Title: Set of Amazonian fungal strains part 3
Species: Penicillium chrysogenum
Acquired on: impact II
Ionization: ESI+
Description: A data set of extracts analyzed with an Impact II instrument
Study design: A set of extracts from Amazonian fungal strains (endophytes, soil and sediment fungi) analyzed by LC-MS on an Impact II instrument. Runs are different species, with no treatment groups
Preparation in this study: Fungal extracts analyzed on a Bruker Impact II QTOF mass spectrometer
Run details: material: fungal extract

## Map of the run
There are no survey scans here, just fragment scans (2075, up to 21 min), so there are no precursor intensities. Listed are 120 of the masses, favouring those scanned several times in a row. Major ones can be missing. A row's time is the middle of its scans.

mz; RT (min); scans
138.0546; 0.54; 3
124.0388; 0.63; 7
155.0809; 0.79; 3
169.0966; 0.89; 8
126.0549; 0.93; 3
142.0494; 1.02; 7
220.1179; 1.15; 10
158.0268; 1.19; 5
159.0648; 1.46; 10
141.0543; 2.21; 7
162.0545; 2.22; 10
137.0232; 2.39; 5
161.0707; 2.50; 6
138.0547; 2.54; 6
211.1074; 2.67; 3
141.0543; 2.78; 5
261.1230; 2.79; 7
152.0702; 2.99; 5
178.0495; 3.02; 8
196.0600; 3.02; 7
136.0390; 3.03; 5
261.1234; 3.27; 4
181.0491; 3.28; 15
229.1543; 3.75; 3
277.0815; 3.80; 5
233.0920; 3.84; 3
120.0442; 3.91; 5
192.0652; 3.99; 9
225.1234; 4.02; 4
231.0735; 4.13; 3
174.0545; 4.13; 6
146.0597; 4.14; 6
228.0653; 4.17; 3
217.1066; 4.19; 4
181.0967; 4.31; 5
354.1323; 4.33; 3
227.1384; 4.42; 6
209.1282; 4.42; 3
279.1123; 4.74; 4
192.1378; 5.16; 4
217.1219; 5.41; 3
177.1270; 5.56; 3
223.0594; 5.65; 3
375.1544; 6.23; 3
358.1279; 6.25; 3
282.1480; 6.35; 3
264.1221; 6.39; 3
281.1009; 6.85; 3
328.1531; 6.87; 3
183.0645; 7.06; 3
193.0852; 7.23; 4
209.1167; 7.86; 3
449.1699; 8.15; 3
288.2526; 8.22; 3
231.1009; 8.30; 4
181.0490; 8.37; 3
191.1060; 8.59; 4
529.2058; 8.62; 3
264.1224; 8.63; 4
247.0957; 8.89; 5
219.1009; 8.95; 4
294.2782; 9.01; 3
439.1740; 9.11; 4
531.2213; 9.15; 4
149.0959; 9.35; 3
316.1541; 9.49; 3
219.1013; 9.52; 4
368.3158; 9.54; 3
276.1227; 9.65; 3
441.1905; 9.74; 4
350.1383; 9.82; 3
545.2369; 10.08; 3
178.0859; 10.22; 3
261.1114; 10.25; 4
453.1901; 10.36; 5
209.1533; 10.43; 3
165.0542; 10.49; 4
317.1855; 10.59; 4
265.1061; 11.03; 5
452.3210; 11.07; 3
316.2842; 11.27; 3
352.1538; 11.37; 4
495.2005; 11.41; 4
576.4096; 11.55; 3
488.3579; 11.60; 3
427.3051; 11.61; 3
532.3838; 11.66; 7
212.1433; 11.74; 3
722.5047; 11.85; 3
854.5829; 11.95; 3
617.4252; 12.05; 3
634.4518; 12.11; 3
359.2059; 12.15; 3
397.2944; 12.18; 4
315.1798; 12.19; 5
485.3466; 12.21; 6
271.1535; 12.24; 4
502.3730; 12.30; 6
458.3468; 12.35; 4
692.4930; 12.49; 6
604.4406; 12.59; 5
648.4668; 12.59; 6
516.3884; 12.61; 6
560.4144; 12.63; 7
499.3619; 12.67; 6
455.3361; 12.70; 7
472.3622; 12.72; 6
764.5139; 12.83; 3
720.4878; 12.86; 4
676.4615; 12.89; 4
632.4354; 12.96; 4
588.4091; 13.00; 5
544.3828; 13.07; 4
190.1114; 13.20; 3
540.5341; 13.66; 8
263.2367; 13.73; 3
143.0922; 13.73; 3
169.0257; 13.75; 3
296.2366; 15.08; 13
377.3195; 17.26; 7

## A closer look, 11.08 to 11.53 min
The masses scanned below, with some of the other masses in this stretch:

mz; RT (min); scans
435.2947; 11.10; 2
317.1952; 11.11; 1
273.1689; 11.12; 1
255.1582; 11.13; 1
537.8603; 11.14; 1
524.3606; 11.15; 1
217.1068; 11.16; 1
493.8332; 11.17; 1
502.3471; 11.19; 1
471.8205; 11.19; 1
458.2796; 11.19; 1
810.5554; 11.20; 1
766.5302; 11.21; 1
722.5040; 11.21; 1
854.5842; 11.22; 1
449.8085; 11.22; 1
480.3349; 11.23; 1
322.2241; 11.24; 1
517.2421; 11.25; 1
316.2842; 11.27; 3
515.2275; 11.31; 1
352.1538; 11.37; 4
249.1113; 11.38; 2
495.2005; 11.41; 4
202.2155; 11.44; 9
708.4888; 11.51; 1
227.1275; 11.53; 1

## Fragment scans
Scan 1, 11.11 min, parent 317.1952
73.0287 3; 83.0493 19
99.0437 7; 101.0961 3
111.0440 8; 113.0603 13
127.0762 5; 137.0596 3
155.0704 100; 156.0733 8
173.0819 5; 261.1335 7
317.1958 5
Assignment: Ion formula probably C16H29O6+. (p = 0.81).
Ranked candidates for C16H30O7 [M+H-H2O]+: 0.18 6-[2-[2-(2-butoxyethoxy)ethoxy]ethoxy]-6-oxohexanoic acid, CCCCOCCOCCOCCOC(=O)CCCCC(=O)O; 0.06 CCCCOCCOCCOC(=O)CCCCC(=O)OCCO (in silico); 0.76 other

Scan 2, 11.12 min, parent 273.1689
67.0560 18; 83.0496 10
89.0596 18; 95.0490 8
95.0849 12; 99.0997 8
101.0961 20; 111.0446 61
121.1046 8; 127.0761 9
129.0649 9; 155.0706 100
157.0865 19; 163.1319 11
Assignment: Fragment formulas: 155.0706 C8H11O3+, 111.0446 C6H7O2+, 101.0961 C6H13O+. Ion formula probably C14H25O5+. (p = 0.63)

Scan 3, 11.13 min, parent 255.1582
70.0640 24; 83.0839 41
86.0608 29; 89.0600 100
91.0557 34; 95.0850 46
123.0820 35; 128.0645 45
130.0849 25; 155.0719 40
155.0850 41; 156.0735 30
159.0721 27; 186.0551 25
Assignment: By mass alone: 95.0850 C7H11+, 89.0600 C4H9O2+. Often a marker: 89.0600 (polyethylene glycol unit); isomers are possible.

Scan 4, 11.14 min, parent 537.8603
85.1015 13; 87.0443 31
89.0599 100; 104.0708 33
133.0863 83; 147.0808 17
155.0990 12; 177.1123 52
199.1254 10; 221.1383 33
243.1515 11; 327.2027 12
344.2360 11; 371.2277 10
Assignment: By mass alone: 133.0863 C6H13O3+, 104.0708 C4H10NO2+, 89.0599 C4H9O2+, 87.0443 C4H7O2+, 85.1015 C6H13+. Often a marker: 133.0863 (polyethylene glycol unit), 89.0599 (polyethylene glycol unit); isomers are possible.

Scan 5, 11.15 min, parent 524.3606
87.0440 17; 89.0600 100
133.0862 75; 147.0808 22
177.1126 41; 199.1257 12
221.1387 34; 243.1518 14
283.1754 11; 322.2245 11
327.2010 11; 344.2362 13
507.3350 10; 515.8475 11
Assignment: Losses from the precursor: NH3 to 507.3350. By mass alone: 89.0600 C4H9O2+, 87.0440 C4H7O2+. Often a marker: 89.0600 (polyethylene glycol unit); isomers are possible.

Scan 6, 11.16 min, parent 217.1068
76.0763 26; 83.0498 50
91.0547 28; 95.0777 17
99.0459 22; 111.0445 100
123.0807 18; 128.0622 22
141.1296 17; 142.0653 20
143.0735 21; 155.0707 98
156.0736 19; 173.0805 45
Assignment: Ion formula probably C10H17O5+. This spectrum alone may not be enough to confirm it. (p = 0.70).
Ranked candidates: 0.09 bis(2-hydroxyethyl) hexanedioate, O=C(CCCCC(=O)OCCO)OCCO as [M+H-H2O]+; 0.09 Lactone G (AA-DEG), O=C1CCCCC(=O)OCCOCCO1 as [M+H]+; 0.06 6-[2-(2-hydroxyethoxy)ethoxy]-6-oxohexanoic acid, O=C(O)CCCCC(=O)OCCOCCO as [M+H-H2O]+; 0.76 other

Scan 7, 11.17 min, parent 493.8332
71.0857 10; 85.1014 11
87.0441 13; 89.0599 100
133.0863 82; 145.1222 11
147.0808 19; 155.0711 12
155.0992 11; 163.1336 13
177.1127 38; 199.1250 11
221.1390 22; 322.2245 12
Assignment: By mass alone: 163.1336 C8H19O3+, 155.0711 C8H11O3+, 133.0863 C6H13O3+, 89.0599 C4H9O2+, 87.0441 C4H7O2+. Often a marker: 133.0863 (polyethylene glycol unit), 89.0599 (polyethylene glycol unit); isomers are possible.

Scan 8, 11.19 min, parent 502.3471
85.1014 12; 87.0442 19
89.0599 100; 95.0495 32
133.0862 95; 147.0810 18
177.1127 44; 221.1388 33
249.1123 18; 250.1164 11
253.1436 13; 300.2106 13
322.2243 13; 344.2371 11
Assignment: By mass alone: 133.0862 C6H13O3+, 95.0495 C6H7O+, 89.0599 C4H9O2+, 87.0442 C4H7O2+, 85.1014 C6H13+. Often a marker: 133.0862 (polyethylene glycol unit), 89.0599 (polyethylene glycol unit); isomers are possible.

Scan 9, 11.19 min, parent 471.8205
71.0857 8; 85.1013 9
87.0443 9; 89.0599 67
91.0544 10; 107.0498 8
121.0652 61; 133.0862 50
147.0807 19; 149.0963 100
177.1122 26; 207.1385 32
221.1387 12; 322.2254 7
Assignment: By mass alone: 121.0652 C8H9O+, 91.0544 C7H7+, 89.0599 C4H9O2+, 87.0443 C4H7O2+, 85.1013 C6H13+. Often a marker: 89.0599 (polyethylene glycol unit); isomers are possible.

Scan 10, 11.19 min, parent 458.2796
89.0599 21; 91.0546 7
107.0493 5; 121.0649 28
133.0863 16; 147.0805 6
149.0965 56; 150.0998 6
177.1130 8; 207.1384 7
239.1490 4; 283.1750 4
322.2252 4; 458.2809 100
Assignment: By mass alone: 149.0965 C10H13O+, 133.0863 C6H13O3+, 91.0546 C7H7+, 89.0599 C4H9O2+. Often a marker: 133.0863 (polyethylene glycol unit), 89.0599 (polyethylene glycol unit); isomers are possible.

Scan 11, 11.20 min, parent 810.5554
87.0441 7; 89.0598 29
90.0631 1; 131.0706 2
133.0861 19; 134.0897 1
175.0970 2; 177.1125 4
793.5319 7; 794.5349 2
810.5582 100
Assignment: Peaks explained: 793.5319 C41H77O14+, 133.0861 C6H13O3+, 89.0598 C4H9O2+. Likely formula C41H76O14 ([M+NH4]+, ion C41H80NO14+). (p = 0.95). Likely class: Phenol ethers.
Ranked candidates for C41H76O14 [M+NH4]+: 0.44 CCCCCCCCCc1ccc(OCCOCCOCCOCCOCCOCCOCCOCCOCCOCCOCCOCCOCCO)cc1; 0.04 CCCCCC(C)(CC)c1ccc(OCCOCCOCCOCCOCCOCCOCCOCCOCCOCCOCCOCCOCCO)cc1; 0.04 CCCCCCC(C)(C)c1ccc(OCCOCCOCCOCCOCCOCCOCCOCCOCCOCCOCCOCCOCCO)cc1; 0.03 CCC(C)CCC(CC)c1ccc(OCCOCCOCCOCCOCCOCCOCCOCCOCCOCCOCCOCCOCCO)cc1; 0.45 other

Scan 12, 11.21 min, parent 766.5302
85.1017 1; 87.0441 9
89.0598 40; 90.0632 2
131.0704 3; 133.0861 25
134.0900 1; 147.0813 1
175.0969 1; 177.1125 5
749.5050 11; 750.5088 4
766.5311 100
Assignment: Tentatively CCCCCCCCCc1ccc(OCCOCCOCCOCCOCCOCCOCCOCCOCCOCCOCCOCCO)cc1 (C39H72O13, [M+NH4]+). (p = 0.53).
Ranked candidates for C39H72O13 [M+NH4]+: 0.53 CCCCCCCCCc1ccc(OCCOCCOCCOCCOCCOCCOCCOCCOCCOCCOCCOCCO)cc1; 0.47 other

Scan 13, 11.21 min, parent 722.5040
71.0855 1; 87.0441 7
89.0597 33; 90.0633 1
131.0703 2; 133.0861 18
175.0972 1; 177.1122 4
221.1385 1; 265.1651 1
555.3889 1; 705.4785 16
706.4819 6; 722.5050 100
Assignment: Fragment formulas: 705.4785 C37H69O12+, 133.0861 C6H13O3+, 89.0597 C4H9O2+, 87.0441 C4H7O2+. Likely formula C37H68O12 ([M+NH4]+, ion C37H72NO12+). (p = 0.74).
Ranked candidates for C37H68O12 [M+NH4]+: 0.50 CCCCCCCCCc1ccc(OCCOCCOCCOCCOCCOCCOCCOCCOCCOCCOCCO)cc1; 0.50 other

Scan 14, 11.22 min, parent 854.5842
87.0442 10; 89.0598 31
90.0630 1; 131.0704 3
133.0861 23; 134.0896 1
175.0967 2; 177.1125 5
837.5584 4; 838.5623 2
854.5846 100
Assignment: Fragments: 133.0861 C6H13O3+, 89.0598 C4H9O2+, 87.0442 C4H7O2+. [M+NH4]+ of C43H80O15; a weak lead is CCCCCCCCCc1ccc(OCCOCCOCCOCCOCCOCCOCCOCCOCCOCCOCCOCCOCCOCCO)cc1 or something close to it. (p = 0.52).
Ranked candidates for C43H80O15 [M+NH4]+: 0.33 CCCCCCCCCc1ccc(OCCOCCOCCOCCOCCOCCOCCOCCOCCOCCOCCOCCOCCOCCO)cc1; 0.06 CCC(C)CCC(CC)c1ccc(OCCOCCOCCOCCOCCOCCOCCOCCOCCOCCOCCOCCOCCOCCO)cc1; 0.04 CCCCCCC(C)(C)c1ccc(OCCOCCOCCOCCOCCOCCOCCOCCOCCOCCOCCOCCOCCOCCO)cc1; 0.57 other

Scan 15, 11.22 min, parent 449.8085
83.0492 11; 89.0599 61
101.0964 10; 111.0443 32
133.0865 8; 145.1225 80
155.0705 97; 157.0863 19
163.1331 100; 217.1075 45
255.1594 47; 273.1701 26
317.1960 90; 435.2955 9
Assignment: By mass alone: 163.1331 C8H19O3+, 157.0863 C8H13O3+, 111.0443 C6H7O2+, 101.0964 C6H13O+, 89.0599 C4H9O2+. Often a marker: 89.0599 (polyethylene glycol unit); isomers are possible.

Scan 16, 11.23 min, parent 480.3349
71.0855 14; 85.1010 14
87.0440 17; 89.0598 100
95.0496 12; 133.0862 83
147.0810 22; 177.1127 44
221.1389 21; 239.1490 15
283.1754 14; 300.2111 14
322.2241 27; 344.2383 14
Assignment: By mass alone: 133.0862 C6H13O3+, 89.0598 C4H9O2+, 87.0440 C4H7O2+, 85.1010 C6H13+, 71.0855 C5H11+. Often a marker: 133.0862 (polyethylene glycol unit), 89.0598 (polyethylene glycol unit); isomers are possible.

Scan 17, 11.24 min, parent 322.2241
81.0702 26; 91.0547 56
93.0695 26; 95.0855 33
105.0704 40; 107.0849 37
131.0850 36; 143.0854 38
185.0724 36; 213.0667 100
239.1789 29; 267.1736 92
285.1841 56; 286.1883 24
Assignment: By mass alone: 143.0854 C11H11+, 131.0850 C10H11+, 107.0849 C8H11+, 105.0704 C8H9+, 91.0547 C7H7+. Often a marker: 91.0547 (benzyl or tropylium); isomers are possible.

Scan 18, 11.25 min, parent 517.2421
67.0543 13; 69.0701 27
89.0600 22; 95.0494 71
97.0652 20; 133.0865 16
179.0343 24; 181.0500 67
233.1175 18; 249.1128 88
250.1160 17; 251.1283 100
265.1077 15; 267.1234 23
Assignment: Assigned ions: 251.1283 C14H19O4+, 249.1128 C14H17O4+, 181.0500 C9H9O4+, 179.0343 C9H7O4+, 95.0494 C6H7O+, 69.0701 C5H9+. Ion formula probably C28H37O9+. (p = 0.73)

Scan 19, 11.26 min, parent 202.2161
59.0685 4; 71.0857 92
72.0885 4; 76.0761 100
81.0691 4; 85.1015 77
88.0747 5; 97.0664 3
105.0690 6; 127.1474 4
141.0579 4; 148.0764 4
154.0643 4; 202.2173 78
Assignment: Likely formula C12H27NO ([M+H]+, ion C12H28NO+). (p = 0.96)

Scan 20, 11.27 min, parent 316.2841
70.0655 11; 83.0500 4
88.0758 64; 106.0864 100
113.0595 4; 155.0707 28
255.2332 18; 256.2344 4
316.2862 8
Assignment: Likely N,N-bis(2-hydroxyethyl)tetradecanamide, CCCCCCCCCCCCCC(=O)N(CCO)CCO or a close isomer (C18H37NO3, [M+H]+). (p = 0.71) Likely class: Fatty Acyls.

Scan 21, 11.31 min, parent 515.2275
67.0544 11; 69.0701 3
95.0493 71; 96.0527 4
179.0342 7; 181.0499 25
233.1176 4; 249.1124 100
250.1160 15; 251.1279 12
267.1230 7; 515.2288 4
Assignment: Ion formula C28H35O9+; adduct and structure open. (p = 1.00)

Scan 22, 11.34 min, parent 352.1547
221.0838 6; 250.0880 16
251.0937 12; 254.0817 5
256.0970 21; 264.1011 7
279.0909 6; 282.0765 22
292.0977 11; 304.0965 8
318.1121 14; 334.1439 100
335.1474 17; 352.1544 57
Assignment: Ion formula C21H22NO4+; adduct and structure open. (p = 0.94)

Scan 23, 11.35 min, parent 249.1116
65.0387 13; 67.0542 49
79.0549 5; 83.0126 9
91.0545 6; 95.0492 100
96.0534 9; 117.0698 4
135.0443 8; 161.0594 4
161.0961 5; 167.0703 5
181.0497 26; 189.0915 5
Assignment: Ion formula C14H17O4+; adduct and structure open. Possibly formed in the source. (p = 1.00)

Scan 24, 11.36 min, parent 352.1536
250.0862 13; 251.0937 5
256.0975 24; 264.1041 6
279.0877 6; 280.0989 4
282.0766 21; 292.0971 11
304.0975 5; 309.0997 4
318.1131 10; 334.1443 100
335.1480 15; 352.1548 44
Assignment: Fragments: 334.1443 C21H20NO3+, 318.1131 C20H16NO3+, 292.0971 C18H14NO3+, 282.0766 C16H12NO4+, 256.0975 C15H14NO3+, 250.0862 C16H12NO2+. Ion formula C21H22NO4+; adduct and structure open. (p = 0.94)

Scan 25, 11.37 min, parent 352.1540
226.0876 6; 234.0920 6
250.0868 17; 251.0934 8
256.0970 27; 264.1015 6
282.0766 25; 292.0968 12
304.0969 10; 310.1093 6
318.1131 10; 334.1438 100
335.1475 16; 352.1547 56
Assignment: Ion formula C21H22NO4+; adduct and structure open. (p = 0.94)

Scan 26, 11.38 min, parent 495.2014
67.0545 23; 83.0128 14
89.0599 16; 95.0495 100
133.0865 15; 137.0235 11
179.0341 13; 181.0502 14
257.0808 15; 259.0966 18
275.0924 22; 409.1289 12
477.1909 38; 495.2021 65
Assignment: Assigned ions: 477.1909 C28H29O7+, 275.0924 C15H15O5+, 95.0495 C6H7O+, 67.0545 C5H7+. Ion formula C28H31O8+; adduct and structure open. (p = 0.97)

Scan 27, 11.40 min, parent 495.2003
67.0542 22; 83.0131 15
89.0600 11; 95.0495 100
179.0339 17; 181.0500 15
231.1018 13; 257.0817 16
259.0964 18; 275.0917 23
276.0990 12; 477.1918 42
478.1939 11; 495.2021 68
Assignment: Ion formula C28H31O8+; adduct and structure open. (p = 0.97)

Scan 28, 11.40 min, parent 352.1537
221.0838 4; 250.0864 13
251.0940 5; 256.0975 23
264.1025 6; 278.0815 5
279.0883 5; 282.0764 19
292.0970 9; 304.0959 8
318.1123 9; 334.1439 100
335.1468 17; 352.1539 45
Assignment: Fragment formulas: 334.1439 C21H20NO3+, 282.0764 C16H12NO4+, 256.0975 C15H14NO3+, 250.0864 C16H12NO2+. Ion formula C21H22NO4+; adduct and structure open. (p = 0.94)

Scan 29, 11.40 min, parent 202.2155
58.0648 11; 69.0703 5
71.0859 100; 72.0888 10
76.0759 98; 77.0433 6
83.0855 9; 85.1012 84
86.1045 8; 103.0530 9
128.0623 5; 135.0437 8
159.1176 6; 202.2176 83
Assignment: Likely formula C12H27NO ([M+H]+, ion C12H28NO+). (p = 0.95)

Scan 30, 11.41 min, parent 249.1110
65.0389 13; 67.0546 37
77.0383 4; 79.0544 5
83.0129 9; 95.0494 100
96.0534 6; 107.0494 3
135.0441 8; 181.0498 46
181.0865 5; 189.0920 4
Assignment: Fragments: 181.0498 C9H9O4+, 95.0494 C6H7O+. Ion formula C14H17O4+; adduct and structure open. (p = 1.00)

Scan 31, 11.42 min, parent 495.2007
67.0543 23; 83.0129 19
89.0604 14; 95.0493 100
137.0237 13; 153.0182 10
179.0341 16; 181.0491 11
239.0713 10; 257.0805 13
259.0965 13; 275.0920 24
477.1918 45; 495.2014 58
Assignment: Assigned product ions: 477.1918 C28H29O7+, 275.0920 C15H15O5+, 95.0493 C6H7O+. Ion formula C28H31O8+; adduct and structure open. (p = 0.97)

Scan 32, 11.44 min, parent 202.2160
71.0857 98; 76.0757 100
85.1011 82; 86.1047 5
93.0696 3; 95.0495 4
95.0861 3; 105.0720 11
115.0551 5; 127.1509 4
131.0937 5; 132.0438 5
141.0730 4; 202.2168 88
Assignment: Likely formula C12H27NO ([M+H]+, ion C12H28NO+). (p = 0.96)

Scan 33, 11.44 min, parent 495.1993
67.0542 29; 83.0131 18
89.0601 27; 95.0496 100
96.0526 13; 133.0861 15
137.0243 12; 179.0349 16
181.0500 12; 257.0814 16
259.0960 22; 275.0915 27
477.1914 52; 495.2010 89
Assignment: Fragments: 477.1914 C28H29O7+, 95.0496 C6H7O+. Ion formula C28H31O8+; adduct and structure open. (p = 0.97)

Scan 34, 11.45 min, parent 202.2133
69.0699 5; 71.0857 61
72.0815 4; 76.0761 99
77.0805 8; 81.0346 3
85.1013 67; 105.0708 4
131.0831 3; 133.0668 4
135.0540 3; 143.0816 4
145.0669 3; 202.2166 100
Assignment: Peaks explained: 85.1013 C6H13+, 76.0761 C3H10NO+. Likely formula C12H27NO ([M+H]+, ion C12H28NO+). (p = 0.85)

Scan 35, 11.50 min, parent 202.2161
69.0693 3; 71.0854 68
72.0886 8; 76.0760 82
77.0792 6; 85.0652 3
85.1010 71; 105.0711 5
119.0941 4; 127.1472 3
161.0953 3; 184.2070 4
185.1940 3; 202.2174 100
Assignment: Peaks explained: 85.1010 C6H13+, 76.0760 C3H10NO+. Likely formula C12H27NO ([M+H]+, ion C12H28NO+). (p = 0.96)

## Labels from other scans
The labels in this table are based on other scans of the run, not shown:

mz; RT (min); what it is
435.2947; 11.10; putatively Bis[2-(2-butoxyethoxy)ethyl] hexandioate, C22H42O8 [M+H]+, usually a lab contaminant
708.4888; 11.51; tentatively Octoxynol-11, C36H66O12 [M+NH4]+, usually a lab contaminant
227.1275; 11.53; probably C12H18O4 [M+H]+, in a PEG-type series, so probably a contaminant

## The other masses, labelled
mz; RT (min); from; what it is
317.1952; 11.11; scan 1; tentatively C16H29O6+
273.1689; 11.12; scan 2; tentatively C14H25O5+
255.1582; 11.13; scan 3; unknown
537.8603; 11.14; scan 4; unknown
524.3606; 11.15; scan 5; unknown
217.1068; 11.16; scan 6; tentatively C10H17O5+
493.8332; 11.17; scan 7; unknown
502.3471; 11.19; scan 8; unknown
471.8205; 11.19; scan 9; unknown
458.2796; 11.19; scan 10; unknown
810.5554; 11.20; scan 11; probably C41H76O14 [M+NH4]+, in a PEG-type series, so probably a contaminant
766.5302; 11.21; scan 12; tentatively CCCCCCCCCc1ccc(OCCOCCOCCOCCOCCOCCOCCOCCOCCOCCOCCOCCO)cc1, C39H72O13 [M+NH4]+, usually a lab contaminant
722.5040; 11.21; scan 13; probably C37H68O12 [M+NH4]+, in a PEG-type series, so probably a contaminant
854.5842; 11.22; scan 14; tentatively CCCCCCCCCc1ccc(OCCOCCOCCOCCOCCOCCOCCOCCOCCOCCOCCOCCOCCOCCO)cc1 or an isomer, C43H80O15 [M+NH4]+, usually a lab contaminant
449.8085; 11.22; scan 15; unknown
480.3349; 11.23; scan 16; unknown
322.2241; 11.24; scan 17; unknown
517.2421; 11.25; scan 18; tentatively C28H37O9+
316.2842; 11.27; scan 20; likely N,N-bis(2-hydroxyethyl)tetradecanamide or an isomer, C18H37NO3 [M+H]+, usually a lab contaminant
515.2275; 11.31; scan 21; C28H35O9+
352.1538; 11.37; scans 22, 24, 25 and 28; C21H22NO4+
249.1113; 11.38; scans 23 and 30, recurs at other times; C14H17O4+ (perhaps background, or a peak's tail)
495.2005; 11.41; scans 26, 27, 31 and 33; C28H31O8+
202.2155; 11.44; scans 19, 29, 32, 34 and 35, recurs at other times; probably C12H27NO [M+H]+ (perhaps background, or a peak's tail)